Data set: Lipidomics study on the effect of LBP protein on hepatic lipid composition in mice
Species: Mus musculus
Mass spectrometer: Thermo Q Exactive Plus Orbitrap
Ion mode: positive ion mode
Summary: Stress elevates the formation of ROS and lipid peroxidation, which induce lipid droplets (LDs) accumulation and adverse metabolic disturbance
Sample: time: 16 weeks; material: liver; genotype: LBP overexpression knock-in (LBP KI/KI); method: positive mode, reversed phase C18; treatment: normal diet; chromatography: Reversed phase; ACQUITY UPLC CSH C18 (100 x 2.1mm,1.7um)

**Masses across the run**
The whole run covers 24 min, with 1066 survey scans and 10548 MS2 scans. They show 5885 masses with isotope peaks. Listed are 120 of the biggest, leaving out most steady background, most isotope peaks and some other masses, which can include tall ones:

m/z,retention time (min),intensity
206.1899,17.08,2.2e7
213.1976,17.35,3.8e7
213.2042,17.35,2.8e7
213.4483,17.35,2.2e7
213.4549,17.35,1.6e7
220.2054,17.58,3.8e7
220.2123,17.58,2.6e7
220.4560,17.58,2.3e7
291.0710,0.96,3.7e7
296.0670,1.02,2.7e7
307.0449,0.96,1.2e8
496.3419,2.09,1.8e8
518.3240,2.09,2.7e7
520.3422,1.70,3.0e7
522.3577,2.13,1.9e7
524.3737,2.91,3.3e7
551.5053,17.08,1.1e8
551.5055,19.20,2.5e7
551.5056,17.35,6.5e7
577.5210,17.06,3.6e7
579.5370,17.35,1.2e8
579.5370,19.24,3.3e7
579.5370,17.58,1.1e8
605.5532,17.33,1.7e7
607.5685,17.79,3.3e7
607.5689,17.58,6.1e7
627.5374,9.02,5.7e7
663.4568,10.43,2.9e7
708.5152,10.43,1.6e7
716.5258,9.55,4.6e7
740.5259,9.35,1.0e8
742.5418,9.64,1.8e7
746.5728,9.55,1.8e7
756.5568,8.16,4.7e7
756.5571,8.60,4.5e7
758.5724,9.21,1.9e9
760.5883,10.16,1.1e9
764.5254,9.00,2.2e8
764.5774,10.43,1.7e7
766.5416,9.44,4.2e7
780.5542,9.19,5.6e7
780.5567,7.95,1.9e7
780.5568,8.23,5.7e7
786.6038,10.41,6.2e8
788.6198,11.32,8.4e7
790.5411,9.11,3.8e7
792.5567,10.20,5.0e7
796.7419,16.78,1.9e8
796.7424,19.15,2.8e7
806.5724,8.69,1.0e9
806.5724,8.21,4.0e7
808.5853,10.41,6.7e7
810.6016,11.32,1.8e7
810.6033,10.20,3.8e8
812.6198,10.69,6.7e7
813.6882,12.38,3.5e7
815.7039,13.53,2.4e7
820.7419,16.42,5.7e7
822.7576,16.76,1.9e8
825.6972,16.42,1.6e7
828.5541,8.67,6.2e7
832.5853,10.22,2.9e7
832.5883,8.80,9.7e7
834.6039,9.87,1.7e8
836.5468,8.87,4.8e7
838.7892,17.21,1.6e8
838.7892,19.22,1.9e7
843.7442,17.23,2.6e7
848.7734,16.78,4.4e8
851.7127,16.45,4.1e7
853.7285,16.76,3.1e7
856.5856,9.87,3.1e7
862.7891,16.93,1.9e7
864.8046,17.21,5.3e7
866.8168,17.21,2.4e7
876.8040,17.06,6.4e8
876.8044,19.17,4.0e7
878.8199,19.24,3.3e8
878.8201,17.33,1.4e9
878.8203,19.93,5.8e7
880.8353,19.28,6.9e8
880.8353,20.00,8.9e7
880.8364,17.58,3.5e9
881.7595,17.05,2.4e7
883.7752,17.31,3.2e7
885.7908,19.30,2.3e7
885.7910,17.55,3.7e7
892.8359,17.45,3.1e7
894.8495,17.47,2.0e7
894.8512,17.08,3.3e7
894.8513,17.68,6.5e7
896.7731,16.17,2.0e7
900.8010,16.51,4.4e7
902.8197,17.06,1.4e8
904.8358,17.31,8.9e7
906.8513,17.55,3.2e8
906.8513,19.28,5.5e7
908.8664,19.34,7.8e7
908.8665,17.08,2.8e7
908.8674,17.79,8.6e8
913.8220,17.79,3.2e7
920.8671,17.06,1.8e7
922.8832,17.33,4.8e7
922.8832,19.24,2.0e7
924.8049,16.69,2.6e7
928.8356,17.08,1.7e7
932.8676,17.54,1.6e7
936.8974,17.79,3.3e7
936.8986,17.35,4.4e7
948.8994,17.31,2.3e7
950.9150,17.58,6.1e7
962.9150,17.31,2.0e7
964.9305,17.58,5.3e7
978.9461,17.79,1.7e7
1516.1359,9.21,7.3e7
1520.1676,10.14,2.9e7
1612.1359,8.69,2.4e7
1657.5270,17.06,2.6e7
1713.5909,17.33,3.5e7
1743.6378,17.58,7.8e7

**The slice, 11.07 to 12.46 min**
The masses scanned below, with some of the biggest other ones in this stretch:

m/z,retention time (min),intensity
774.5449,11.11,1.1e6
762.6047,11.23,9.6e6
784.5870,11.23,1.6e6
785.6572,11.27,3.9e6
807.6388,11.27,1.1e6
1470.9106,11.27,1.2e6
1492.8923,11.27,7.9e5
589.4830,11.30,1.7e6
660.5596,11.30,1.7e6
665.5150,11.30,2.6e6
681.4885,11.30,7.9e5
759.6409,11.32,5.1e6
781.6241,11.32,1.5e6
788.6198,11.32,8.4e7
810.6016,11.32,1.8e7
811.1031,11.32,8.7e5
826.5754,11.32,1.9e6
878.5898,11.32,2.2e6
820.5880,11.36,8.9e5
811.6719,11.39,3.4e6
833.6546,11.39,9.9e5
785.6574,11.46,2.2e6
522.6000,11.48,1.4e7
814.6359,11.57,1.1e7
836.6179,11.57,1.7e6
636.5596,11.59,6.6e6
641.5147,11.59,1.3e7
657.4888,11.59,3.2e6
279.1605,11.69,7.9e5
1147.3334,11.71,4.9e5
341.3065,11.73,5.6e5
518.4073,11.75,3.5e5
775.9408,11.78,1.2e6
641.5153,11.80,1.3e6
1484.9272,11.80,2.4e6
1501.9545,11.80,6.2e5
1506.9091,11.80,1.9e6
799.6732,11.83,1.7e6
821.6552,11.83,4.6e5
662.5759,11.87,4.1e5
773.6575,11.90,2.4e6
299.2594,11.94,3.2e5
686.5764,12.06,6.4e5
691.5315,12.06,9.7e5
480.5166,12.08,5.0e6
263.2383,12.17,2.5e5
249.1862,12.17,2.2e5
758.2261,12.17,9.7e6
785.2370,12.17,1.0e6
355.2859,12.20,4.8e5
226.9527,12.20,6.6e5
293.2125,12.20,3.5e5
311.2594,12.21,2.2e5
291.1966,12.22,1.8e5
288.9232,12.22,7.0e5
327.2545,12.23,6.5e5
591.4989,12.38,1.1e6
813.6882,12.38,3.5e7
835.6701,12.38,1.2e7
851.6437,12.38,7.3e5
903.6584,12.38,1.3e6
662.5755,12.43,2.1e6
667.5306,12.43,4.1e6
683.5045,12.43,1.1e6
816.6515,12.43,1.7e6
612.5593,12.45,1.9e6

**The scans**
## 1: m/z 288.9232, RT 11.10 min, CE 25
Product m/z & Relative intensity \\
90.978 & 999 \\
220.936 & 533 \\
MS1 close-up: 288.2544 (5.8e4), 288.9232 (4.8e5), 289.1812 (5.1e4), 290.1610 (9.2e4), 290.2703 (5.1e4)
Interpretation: Likely inorganic or metal-containing ion. (p = 0.80)

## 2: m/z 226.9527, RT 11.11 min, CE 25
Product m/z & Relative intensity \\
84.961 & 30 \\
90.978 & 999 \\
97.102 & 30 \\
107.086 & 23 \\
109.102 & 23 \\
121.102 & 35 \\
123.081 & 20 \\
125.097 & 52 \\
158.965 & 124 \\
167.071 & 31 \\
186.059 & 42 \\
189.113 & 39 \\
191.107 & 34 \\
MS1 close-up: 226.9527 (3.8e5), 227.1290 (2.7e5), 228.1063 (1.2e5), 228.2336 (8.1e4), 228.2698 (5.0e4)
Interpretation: Likely salt cluster ion. (p = 0.97) The spectrum may be mixed.

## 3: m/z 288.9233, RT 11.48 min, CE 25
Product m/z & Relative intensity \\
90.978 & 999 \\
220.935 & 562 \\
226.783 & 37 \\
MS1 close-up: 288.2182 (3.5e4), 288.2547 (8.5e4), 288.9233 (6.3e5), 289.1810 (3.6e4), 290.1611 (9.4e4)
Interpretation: Likely inorganic or metal-containing ion. This scan alone may not settle the call. (p = 0.78)

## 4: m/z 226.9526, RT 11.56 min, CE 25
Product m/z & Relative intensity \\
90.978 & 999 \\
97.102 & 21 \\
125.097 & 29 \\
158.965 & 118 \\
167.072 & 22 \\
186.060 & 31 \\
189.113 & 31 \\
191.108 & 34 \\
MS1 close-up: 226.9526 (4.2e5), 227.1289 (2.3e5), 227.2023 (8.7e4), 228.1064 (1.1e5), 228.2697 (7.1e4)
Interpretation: Likely salt cluster ion. (p = 0.97) The spectrum may be mixed.

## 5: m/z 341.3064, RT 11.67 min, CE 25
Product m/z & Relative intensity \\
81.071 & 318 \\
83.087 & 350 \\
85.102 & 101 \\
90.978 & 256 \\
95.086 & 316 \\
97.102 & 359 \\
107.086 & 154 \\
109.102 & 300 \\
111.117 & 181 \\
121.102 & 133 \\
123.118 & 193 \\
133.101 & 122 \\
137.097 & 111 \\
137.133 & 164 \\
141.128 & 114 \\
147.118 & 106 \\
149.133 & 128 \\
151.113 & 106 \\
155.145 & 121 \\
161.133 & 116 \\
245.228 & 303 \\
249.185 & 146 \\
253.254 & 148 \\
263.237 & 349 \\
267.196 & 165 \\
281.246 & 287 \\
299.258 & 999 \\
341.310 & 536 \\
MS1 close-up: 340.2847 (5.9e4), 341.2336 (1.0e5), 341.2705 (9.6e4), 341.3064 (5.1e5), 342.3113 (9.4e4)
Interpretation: Fragments with one fitting formula: 155.145 C10H19O+, 137.097 C9H13O+, 123.118 C9H15+, 121.102 C9H13+, 111.117 C8H15+, 109.102 C8H13+, 107.086 C8H11+, 97.102 C7H13+, 95.086 C7H11+, 85.102 C6H13+, 83.087 C6H11+, 81.071 C6H9+. No confident formula. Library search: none.

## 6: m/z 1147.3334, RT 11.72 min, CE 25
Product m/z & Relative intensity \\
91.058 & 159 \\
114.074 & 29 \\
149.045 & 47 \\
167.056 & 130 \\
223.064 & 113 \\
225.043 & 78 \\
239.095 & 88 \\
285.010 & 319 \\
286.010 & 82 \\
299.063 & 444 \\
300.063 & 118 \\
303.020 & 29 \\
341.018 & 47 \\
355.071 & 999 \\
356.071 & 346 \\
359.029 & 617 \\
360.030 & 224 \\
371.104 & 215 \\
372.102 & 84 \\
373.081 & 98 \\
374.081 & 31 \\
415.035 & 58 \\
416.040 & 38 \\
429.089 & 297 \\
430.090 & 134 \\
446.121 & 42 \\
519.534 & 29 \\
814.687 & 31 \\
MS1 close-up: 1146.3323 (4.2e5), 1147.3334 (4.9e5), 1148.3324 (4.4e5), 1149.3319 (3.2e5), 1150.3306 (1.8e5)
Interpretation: Likely siloxane background ion. (p = 0.95)

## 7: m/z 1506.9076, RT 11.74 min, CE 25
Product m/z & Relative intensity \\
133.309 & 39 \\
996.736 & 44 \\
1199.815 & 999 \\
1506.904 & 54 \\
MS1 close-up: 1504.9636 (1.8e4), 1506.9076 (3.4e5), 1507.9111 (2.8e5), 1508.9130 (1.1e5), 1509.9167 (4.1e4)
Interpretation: Tentatively CCCCCCCCCCCCCC=CC(O)C(COC1OC(CO)C(OC2OC(CO)C(OC3OC(CO)C(O)C(O)C3NC(C)=O)C(OC3(C(=O)O)CC(O)C(NC(=O)CO)C(C(O)C(O)CO)O3)C2O)C(O)C1O)NC(=O)CCCCCCCCCCCCCCCCCCCCCCC or a related isomer (C73H133N3O27, [M+Na]+). (p = 0.51).
Candidates for C73H133N3O27 [M+Na]+, with the chance of each:
  CCCCCCCCCCCCCC=CC(O)C(COC1OC(CO)C(OC2OC(CO)C(OC3OC(CO)C(O)C(O)C3NC(C)=O)C(OC3(C(=O)O)CC(O)C(NC(=O)CO)C(C(O)C(O)CO)O3)C2O)C(O)C1O)NC(=O)CCCCCCCCCCCCCCCCCCCCCCC 21%
  other 79%

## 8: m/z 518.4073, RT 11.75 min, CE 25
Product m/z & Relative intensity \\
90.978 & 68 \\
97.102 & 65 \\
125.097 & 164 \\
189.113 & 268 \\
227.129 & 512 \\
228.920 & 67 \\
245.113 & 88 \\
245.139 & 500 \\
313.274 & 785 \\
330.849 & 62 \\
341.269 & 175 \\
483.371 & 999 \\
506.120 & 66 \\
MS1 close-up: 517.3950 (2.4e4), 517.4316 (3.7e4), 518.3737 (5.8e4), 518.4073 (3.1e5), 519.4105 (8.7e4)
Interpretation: Best ion formula, uncertain: C28H56NO7+.
Fragment ions:
  483.371 C28H51O6+ (loss of H2O + NH3)
  227.129 C12H19O4+
  189.113 C9H17O4+
  125.097 C8H13O+
  97.102 C7H13+

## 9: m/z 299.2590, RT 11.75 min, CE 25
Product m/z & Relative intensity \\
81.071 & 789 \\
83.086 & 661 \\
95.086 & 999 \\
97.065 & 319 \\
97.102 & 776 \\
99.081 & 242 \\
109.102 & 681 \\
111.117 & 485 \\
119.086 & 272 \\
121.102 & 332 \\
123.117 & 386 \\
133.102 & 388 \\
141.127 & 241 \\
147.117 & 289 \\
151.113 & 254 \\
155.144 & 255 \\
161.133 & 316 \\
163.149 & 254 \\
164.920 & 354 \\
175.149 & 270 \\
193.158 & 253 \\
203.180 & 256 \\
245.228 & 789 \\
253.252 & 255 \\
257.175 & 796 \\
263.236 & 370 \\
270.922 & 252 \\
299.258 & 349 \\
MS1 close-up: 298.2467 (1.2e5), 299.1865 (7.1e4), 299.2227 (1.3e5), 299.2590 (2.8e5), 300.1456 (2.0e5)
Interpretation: Ion C18H35O3+, likely [M+H]+ of C18H34O3; structure open. (p = 0.77) The spectrum may be mixed.
Fragment ions:
  299.258 C18H35O3+ precursor
  245.228 C18H29+ (loss of 3 H2O)
  163.149 C12H19+
  161.133 C12H17+
  155.144 C10H19O+
  151.113 C10H15O+
  147.117 C11H15+
  133.102 C10H13+
  123.117 C9H15+
  121.102 C9H13+
  119.086 C9H11+
  111.117 C8H15+
  109.102 C8H13+
  99.081 C6H11O+
  97.102 C7H13+
  97.065 C6H9O+
  95.086 C7H11+
  83.086 C6H11+
  81.071 C6H9+
Candidates for C18H34O3 [M+H]+, with the chance of each:
  FA 18:1+1O, CCCCCCCCC1OC1CCCCCCCC(=O)O 11%
  10-Oxooctadecanoic acid, CCCCCCCCC(=O)CCCCCCCCC(=O)O 5%
  12-Oxooctadecanoic acid, CCCCCCC(=O)CCCCCCCCCCC(=O)O 4%
  other 80%

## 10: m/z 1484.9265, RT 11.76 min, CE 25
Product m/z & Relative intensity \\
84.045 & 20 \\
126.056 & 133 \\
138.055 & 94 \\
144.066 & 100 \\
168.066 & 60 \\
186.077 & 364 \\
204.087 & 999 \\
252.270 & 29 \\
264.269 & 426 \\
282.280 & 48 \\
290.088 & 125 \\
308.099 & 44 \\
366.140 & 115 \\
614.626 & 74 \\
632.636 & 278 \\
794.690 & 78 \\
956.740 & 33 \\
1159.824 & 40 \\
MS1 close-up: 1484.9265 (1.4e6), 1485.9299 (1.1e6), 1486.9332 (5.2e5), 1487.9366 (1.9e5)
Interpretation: Elutes with scan 7, and the two masses fit one molecule, C73H133N3O27, as [M+Na]+ there and [M+H]+ here. Tentatively CCCCCCCCCCCCCC=CC(O)C(COC1OC(CO)C(OC2OC(CO)C(OC3OC(CO)C(O)C(O)C3NC(C)=O)C(OC3(C(=O)O)CC(O)C(NC(=O)CO)C(C(O)C(O)CO)O3)C2O)C(O)C1O)NC(=O)CCCCCCCCCCCCCCCCCCCCCCC or a related isomer (C73H133N3O27, [M+H]+). (p = 0.56). Likely class: Sphingolipids.
Fragment ions:
  366.140 C24H18N2O2+•
  204.087 C8H14NO5+
  186.077 C8H12NO4+
  168.066 C8H10NO3+
  144.066 C6H10NO3+
  138.055 C7H8NO2+
  126.056 C6H8NO2+

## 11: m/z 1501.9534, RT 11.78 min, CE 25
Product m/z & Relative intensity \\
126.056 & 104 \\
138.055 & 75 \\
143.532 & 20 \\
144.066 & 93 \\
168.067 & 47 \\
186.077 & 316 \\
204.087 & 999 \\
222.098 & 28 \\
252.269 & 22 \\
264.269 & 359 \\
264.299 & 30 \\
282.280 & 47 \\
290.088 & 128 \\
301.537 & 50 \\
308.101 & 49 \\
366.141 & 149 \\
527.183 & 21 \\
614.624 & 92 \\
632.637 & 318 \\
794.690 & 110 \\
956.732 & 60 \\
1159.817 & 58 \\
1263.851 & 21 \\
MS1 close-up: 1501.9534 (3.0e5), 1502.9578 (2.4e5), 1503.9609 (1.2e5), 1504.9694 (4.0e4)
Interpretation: Appears at about the same time as scan 7, and together they fit one molecule, C73H133N3O27, as [M+Na]+ there and [M+NH4]+ here. So this ion is probably C73H137N4O27+.
Fragment ions:
  308.101 C11H18NO9+
  204.087 C8H14NO5+
  186.077 C8H12NO4+
  168.067 C8H10NO3+
  144.066 C6H10NO3+
  138.055 C7H8NO2+
  126.056 C6H8NO2+

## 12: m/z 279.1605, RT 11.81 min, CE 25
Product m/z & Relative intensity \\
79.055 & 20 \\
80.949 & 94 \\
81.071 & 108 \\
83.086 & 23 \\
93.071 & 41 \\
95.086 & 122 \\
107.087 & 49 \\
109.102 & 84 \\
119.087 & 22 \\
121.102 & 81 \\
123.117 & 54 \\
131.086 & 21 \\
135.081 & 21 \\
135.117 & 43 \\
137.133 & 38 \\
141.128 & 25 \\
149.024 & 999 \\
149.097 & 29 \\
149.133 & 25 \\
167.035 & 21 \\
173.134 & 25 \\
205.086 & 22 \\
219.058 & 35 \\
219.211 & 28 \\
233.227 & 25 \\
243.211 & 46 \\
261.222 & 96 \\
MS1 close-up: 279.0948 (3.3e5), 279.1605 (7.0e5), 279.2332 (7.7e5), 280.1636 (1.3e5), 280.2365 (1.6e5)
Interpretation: Ion C16H23O4+, likely [M+H]+ of C16H22O4; structure open. (p = 1.00) Likely class: Benzene and substituted derivatives. The spectrum may be mixed.
Fragment ions:
  149.024 C8H5O3+
  135.117 C10H15+
  123.117 C9H15+
  121.102 C9H13+
  109.102 C8H13+
  107.087 C8H11+
  95.086 C7H11+
  93.071 C7H9+
  81.071 C6H9+

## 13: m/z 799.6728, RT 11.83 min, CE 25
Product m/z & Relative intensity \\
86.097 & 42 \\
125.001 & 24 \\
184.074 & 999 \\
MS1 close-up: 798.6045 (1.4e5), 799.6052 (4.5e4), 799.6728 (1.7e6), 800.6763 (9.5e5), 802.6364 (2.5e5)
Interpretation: Lipid SM 41:2;O2 (C46H91N2O6P, [M+H]+); chains and positions are not fixed. (p = 0.97).
Fragment ions:
  184.074 C5H15NO4P+
  86.097 C5H12N+

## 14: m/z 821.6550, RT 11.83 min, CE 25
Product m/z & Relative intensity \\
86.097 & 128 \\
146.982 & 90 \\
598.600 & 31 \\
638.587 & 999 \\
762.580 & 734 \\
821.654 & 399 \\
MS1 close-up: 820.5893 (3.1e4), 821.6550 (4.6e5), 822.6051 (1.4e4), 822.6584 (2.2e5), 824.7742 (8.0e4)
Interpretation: Comes out with scan 13, and the two masses fit one molecule, C46H91N2O6P, as [M+H]+ there and [M+Na]+ here. The ion is then C46H91N2NaO6P+.

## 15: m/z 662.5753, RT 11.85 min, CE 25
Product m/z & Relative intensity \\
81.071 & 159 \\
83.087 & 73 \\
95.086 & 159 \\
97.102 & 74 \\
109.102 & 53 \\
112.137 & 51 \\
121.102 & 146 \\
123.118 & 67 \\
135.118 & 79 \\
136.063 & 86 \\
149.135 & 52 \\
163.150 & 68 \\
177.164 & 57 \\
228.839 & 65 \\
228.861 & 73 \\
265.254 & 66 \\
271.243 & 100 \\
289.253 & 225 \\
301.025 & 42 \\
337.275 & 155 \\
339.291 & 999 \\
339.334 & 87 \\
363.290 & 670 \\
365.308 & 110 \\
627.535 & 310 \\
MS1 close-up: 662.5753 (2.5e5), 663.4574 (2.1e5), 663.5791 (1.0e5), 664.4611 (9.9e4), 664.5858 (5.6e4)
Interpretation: Ion formula C41H76NO5+; adduct and structure open.

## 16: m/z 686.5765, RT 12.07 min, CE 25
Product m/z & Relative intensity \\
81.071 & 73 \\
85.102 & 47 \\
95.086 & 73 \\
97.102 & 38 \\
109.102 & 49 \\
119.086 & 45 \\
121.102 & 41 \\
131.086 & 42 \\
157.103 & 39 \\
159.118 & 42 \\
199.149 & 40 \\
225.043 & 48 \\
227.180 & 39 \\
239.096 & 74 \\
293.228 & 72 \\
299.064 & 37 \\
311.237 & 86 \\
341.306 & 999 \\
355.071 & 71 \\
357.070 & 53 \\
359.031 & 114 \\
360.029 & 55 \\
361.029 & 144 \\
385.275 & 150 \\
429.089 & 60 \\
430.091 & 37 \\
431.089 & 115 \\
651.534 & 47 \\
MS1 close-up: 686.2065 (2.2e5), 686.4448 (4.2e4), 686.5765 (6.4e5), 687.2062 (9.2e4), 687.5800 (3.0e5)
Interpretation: Ion formula C43H76NO5+; adduct and structure open.

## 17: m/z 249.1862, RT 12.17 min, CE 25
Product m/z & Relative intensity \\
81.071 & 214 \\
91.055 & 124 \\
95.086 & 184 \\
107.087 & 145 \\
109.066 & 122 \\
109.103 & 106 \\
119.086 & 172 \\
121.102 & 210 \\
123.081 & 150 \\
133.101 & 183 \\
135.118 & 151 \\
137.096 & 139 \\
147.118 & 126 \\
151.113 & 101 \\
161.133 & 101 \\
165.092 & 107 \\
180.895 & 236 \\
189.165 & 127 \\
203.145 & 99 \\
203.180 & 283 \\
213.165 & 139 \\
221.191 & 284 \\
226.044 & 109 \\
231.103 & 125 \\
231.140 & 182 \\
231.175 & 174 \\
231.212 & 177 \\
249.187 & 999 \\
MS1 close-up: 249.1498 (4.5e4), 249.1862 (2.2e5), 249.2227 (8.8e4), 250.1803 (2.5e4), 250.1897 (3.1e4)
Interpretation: Ion formula C16H25O2+; adduct and structure open. (p = 0.99).
Fragment ions:
  249.187 C16H25O2+ precursor
  231.175 C16H23O+ (loss of H2O)
  221.191 C15H25O+ (loss of CO)
  213.165 C16H21+ (loss of 2 H2O)
  203.180 C15H23+ (loss of CH2O2)
  203.145 C14H19O+ (loss of C2H6O)
  189.165 C14H21+ (loss of C2H4O2)
  165.092 C10H13O2+ (loss of C6H12)
  161.133 C12H17+ (loss of C4H8O2)
  151.113 C10H15O+ (loss of C6H10O)
  147.118 C11H15+
  137.096 C9H13O+
  135.118 C10H15+
  133.101 C10H13+
  123.081 C8H11O+
  121.102 C9H13+
  119.086 C9H11+
  109.103 C8H13+
  109.066 C7H9O+
  107.087 C8H11+
  95.086 C7H11+
  91.055 C7H7+
  81.071 C6H9+

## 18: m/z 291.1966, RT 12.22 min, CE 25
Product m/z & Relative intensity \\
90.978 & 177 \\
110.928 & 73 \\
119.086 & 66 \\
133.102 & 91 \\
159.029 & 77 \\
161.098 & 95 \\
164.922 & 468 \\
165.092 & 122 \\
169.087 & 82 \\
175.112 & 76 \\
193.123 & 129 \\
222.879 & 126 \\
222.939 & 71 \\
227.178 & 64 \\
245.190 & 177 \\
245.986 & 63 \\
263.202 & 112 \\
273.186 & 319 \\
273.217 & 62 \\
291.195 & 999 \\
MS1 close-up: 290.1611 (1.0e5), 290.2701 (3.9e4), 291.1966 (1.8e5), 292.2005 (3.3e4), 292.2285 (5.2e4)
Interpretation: Losses from the precursor: H2O to 273.186, CO to 263.202. Fragments with one fitting formula: 169.087 C9H13O3+, 133.102 C10H13+, 119.086 C9H11+. No confident formula. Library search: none.

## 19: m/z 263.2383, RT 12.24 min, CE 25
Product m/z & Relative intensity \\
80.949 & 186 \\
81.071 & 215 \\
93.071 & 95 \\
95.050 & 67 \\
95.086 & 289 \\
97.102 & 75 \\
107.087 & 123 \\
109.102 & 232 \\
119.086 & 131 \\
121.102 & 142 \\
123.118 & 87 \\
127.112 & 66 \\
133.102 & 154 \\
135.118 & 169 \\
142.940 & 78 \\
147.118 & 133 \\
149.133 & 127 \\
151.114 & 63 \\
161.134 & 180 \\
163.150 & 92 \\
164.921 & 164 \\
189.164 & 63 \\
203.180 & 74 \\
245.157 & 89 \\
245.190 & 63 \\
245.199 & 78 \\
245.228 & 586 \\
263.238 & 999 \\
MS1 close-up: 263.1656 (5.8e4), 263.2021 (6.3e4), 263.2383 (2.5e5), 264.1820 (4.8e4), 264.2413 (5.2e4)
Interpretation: Ion formula C18H31O+; adduct and structure open. (p = 1.00). Likely class: Fatty Acyls.
Fragment ions:
  263.238 C18H31O+ precursor
  245.228 C18H29+ (loss of H2O)
  189.164 C14H21+ (loss of C4H10O)
  163.150 C12H19+
  161.134 C12H17+
  149.133 C11H17+
  147.118 C11H15+
  135.118 C10H15+
  133.102 C10H13+
  127.112 C8H15O+
  123.118 C9H15+
  121.102 C9H13+
  119.086 C9H11+
  109.102 C8H13+
  107.087 C8H11+
  97.102 C7H13+
  95.086 C7H11+
  95.050 C6H7O+
  93.071 C7H9+
  81.071 C6H9+

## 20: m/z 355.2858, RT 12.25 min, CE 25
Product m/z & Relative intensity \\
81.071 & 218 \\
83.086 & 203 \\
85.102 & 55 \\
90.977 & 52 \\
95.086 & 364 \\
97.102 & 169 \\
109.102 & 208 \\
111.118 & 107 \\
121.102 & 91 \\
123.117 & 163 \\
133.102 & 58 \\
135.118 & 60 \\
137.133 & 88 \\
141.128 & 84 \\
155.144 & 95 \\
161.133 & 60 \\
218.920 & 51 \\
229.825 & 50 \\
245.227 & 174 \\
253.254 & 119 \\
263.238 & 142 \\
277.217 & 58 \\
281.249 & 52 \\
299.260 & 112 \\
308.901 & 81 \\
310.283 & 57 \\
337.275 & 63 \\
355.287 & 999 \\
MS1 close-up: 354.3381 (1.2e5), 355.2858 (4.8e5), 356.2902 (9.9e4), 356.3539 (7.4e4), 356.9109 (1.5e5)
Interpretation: Ion formula C21H39O4+; adduct and structure open. Possibly formed in the source. (p = 1.00).
Fragment ions:
  355.287 C21H39O4+ precursor
  299.260 C18H35O3+ (loss of C3H4O)
  281.249 C18H33O2+ (loss of C3H6O2)
  277.217 C18H29O2+
  263.238 C18H31O+ (loss of C3H8O3)
  253.254 C17H33O+
  161.133 C12H17+
  155.144 C10H19O+
  141.128 C9H17O+
  137.133 C10H17+
  135.118 C10H15+
  133.102 C10H13+
  123.117 C9H15+
  121.102 C9H13+
  111.118 C8H15+
  109.102 C8H13+
  97.102 C7H13+
  95.086 C7H11+
  85.102 C6H13+
  83.086 C6H11+
  81.071 C6H9+

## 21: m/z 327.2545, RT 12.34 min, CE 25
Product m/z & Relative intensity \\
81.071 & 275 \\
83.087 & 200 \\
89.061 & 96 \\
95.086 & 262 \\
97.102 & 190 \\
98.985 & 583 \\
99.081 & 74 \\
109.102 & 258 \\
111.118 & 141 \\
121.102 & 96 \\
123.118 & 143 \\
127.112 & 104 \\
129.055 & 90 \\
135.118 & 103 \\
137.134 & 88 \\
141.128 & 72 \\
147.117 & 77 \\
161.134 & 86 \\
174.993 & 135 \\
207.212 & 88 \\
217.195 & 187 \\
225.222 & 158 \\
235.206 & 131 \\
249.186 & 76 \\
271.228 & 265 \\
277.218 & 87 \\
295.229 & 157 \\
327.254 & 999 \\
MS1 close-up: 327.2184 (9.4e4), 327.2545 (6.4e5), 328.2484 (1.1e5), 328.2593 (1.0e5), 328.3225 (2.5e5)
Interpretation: Ion formula C19H35O4+; adduct and structure open. This scan alone may not settle the call. (p = 0.95).
Fragment ions:
  327.254 C19H35O4+ precursor
  295.229 C18H31O3+ (loss of CH4O)
  277.218 C18H29O2+
  207.212 C15H27+
  161.134 C12H17+
  147.117 C11H15+
  141.128 C9H17O+
  137.134 C10H17+
  135.118 C10H15+
  129.055 C6H9O3+
  127.112 C8H15O+
  123.118 C9H15+
  121.102 C9H13+
  111.118 C8H15+
  109.102 C8H13+
  99.081 C6H11O+
  97.102 C7H13+
  95.086 C7H11+
  83.087 C6H11+
  81.071 C6H9+

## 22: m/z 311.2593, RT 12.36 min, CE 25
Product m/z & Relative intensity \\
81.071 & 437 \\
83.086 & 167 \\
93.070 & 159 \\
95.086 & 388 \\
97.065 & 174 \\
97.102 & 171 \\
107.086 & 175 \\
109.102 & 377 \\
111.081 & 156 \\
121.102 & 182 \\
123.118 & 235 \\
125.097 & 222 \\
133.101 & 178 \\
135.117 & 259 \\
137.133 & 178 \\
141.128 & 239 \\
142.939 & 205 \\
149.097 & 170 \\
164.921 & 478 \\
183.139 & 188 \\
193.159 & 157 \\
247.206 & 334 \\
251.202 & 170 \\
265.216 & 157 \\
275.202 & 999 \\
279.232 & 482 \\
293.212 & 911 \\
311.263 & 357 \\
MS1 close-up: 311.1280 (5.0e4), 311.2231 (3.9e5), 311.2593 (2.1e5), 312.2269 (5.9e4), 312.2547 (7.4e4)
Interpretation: Best ion formula, uncertain: C19H35O3+. This spectrum alone may not be enough to confirm it. (p = 0.79) The spectrum may be mixed.
Fragment ions:
  311.263 C19H35O3+ precursor
  251.202 C16H27O2+ (loss of C3H8O)
  193.159 C13H21O+
  183.139 C11H19O2+
  149.097 C10H13O+
  141.128 C9H17O+
  137.133 C10H17+
  135.117 C10H15+
  125.097 C8H13O+
  123.118 C9H15+
  121.102 C9H13+
  111.081 C7H11O+
  109.102 C8H13+
  107.086 C8H11+
  97.102 C7H13+
  97.065 C6H9O+
  95.086 C7H11+
  93.070 C7H9+
  83.086 C6H11+
  81.071 C6H9+

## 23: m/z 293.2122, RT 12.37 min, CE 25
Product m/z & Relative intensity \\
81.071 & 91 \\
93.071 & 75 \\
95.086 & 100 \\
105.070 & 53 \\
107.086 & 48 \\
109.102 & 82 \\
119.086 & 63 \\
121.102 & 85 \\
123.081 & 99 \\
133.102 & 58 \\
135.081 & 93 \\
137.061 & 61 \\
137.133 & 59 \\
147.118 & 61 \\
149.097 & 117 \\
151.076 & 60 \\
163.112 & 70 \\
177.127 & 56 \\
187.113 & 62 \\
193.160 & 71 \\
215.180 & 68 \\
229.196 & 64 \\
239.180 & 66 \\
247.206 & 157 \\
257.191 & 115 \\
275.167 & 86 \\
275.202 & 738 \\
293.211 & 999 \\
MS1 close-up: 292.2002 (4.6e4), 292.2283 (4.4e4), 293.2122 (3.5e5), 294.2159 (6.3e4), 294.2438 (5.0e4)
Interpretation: Losses from the precursor: H2O to 275.202, 2 H2O to 257.191, CH2O2 to 247.206. Fragments with one fitting formula: 149.097 C10H13O+, 147.118 C11H15+, 137.133 C10H17+, 133.102 C10H13+, 123.081 C8H11O+, 121.102 C9H13+, 109.102 C8H13+, 107.086 C8H11+, 105.070 C8H9+, 95.086 C7H11+, 93.071 C7H9+, 81.071 C6H9+. No confident formula. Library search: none.

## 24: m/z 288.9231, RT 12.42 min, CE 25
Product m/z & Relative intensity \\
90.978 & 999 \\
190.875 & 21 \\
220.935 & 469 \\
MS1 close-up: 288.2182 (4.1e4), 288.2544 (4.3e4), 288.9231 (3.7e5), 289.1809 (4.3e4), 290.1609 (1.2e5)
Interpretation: Likely inorganic or metal-containing ion. (p = 0.65)

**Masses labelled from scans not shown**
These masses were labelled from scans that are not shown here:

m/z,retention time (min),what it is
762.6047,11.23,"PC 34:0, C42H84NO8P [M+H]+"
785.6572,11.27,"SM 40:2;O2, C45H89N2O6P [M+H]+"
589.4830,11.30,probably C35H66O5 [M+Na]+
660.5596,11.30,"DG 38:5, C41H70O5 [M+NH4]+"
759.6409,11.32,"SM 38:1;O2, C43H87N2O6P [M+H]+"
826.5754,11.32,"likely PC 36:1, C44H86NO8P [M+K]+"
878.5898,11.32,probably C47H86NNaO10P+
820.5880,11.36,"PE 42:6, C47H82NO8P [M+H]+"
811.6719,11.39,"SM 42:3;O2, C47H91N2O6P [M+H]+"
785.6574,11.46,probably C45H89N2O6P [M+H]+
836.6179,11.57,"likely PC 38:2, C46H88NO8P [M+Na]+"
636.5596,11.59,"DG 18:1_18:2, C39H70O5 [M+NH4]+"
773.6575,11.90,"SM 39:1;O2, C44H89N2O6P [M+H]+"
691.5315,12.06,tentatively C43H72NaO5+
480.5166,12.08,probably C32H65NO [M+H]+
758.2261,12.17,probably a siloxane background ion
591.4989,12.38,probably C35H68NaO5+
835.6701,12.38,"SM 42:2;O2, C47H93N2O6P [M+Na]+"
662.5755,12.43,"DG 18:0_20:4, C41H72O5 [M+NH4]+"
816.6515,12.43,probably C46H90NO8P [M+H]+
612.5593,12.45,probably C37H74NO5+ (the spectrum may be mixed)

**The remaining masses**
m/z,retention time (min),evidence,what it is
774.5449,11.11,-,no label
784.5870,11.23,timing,probably [M+Na]+ of the molecule that gives 762.6047 (PC 34:0)
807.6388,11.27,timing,probably [M+Na]+ of the molecule that gives 785.6572 (SM 40:2;O2)
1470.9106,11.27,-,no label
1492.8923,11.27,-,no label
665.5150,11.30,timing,probably [M+Na]+ of the molecule that gives 660.5596 (DG 38:5)
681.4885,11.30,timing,probably [M+K]+ of the molecule that gives 660.5596 (DG 38:5)
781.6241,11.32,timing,probably [M+Na]+ of the molecule that gives 759.6409 (SM 38:1;O2)
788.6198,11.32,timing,probably [M+H]+ of the molecule that gives 826.5754 (likely PC 36:1)
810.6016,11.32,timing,probably [M+Na]+ of the molecule that gives 826.5754 (likely PC 36:1)
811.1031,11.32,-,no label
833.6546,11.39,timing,probably [M+Na]+ of the molecule that gives 811.6719 (SM 42:3;O2)
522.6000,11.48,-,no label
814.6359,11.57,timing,probably [M+H]+ of the molecule that gives 836.6179 (likely PC 38:2)
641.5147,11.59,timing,probably [M+Na]+ of the molecule that gives 636.5596 (DG 18:1_18:2)
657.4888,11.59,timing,probably [M+K]+ of the molecule that gives 636.5596 (DG 18:1_18:2)
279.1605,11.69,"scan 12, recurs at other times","probably C16H22O4 [M+H]+ (the spectrum may be mixed) (perhaps background, or a peak's tail)"
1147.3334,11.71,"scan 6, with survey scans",probably an isotope peak of 1146.3323
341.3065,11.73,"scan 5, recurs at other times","no label (perhaps background, or a peak's tail)"
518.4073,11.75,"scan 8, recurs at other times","tentatively C28H56NO7+ (perhaps background, or a peak's tail)"
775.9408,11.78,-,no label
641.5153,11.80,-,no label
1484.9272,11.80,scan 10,"tentatively CCCCCCCCCCCCCC=CC(O)C(COC1OC(CO)C(OC2OC(CO)C(OC3OC(CO)C(O)C(O)C3NC(C)=O)C(OC3(C(=O)O)CC(O)C(NC(=O)CO)C(C(O)C(O)CO)O3)C2O)C(O)C1O)NC(=O)CCCCCCCCCCCCCCCCCCCCCCC or an isomer, C73H133N3O27 [M+H]+"
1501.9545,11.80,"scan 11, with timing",probably [M+NH4]+ of the molecule that gives 1484.9272 (C73H133N3O27)
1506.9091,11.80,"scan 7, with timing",probably [M+Na]+ of the molecule that gives 1484.9272 (C73H133N3O27)
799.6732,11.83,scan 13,"SM 41:2;O2, C46H91N2O6P [M+H]+"
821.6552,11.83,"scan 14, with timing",probably [M+Na]+ of the molecule that gives 799.6732 (SM 41:2;O2)
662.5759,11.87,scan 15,probably C41H76NO5+
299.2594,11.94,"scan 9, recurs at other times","probably C18H34O3 [M+H]+ (the spectrum may be mixed) (perhaps background, or a peak's tail)"
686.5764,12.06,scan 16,probably C43H76NO5+
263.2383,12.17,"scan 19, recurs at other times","C18H31O+ (perhaps background, or a peak's tail)"
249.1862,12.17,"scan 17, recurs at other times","C16H25O2+ (perhaps background, or a peak's tail)"
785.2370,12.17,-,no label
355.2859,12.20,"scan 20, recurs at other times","C21H39O4+ (perhaps background, or a peak's tail)"
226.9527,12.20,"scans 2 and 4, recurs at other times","probably a salt cluster ion (perhaps background, or a peak's tail)"
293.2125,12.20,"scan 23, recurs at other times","no label (perhaps background, or a peak's tail)"
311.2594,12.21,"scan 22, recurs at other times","tentatively C19H35O3+ (the spectrum may be mixed) (perhaps background, or a peak's tail)"
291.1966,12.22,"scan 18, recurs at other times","no label (perhaps background, or a peak's tail)"
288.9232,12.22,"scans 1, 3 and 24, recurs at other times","probably an inorganic or metal-containing ion (perhaps background, or a peak's tail)"
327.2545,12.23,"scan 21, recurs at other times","probably C19H35O4+ (perhaps background, or a peak's tail)"
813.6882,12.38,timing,probably [M+H]+ of the molecule that gives 835.6701 (SM 42:2;O2)
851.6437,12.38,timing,probably [M+K]+ of the molecule that gives 835.6701 (SM 42:2;O2)
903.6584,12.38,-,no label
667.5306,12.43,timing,probably [M+Na]+ of the molecule that gives 662.5755 (DG 18:0_20:4)
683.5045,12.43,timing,probably [M+K]+ of the molecule that gives 662.5755 (DG 18:0_20:4)

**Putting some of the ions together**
- At 11.23 min, 2 masses probably come from one molecule, PC 34:0 (C42H84NO8P): 762.6047 [M+H]+ and 784.5870 [M+Na]+.
- At 11.27 min, 2 masses probably come from one molecule, SM 40:2;O2 (C45H89N2O6P): 785.6572 [M+H]+ and 807.6388 [M+Na]+.
- At 11.30 min, 3 masses probably come from one molecule, DG 38:5 (C41H70O5): 660.5596 [M+NH4]+, 665.5150 [M+Na]+ and 681.4885 [M+K]+.
- At 11.32 min, 2 masses probably come from one molecule, SM 38:1;O2 (C43H87N2O6P): 759.6409 [M+H]+ and 781.6241 [M+Na]+.
- At 11.32 min, 3 masses probably come from one molecule, likely PC 36:1 (C44H86NO8P): 826.5754 [M+K]+, 788.6198 [M+H]+ and 810.6016 [M+Na]+.
- At 11.39 min, 2 masses probably come from one molecule, SM 42:3;O2 (C47H91N2O6P): 811.6719 [M+H]+ and 833.6546 [M+Na]+.
- At 11.57 min, 2 masses probably come from one molecule, likely PC 38:2 (C46H88NO8P): 836.6179 [M+Na]+ and 814.6359 [M+H]+.
- At 11.59 min, 3 masses probably come from one molecule, DG 18:1_18:2 (C39H70O5): 636.5596 [M+NH4]+, 641.5147 [M+Na]+ and 657.4888 [M+K]+.
- At 11.80 min, 3 masses probably come from one molecule, tentatively CCCCCCCCCCCCCC=CC(O)C(COC1OC(CO)C(OC2OC(CO)C(OC3OC(CO)C(O)C(O)C3NC(C)=O)C(OC3(C(=O)O)CC(O)C(NC(=O)CO)C(C(O)C(O)CO)O3)C2O)C(O)C1O)NC(=O)CCCCCCCCCCCCCCCCCCCCCCC or an isomer (C73H133N3O27): 1484.9272 [M+H]+, 1506.9091 [M+Na]+ and 1501.9545 [M+NH4]+.
- At 11.83 min, 2 masses probably come from one molecule, SM 41:2;O2 (C46H91N2O6P): 799.6732 [M+H]+ and 821.6552 [M+Na]+.
- At 12.38 min, 3 masses probably come from one molecule, SM 42:2;O2 (C47H93N2O6P): 835.6701 [M+Na]+, 813.6882 [M+H]+ and 851.6437 [M+K]+.
- At 12.43 min, 3 masses probably come from one molecule, DG 18:0_20:4 (C41H72O5): 662.5755 [M+NH4]+, 667.5306 [M+Na]+ and 683.5045 [M+K]+.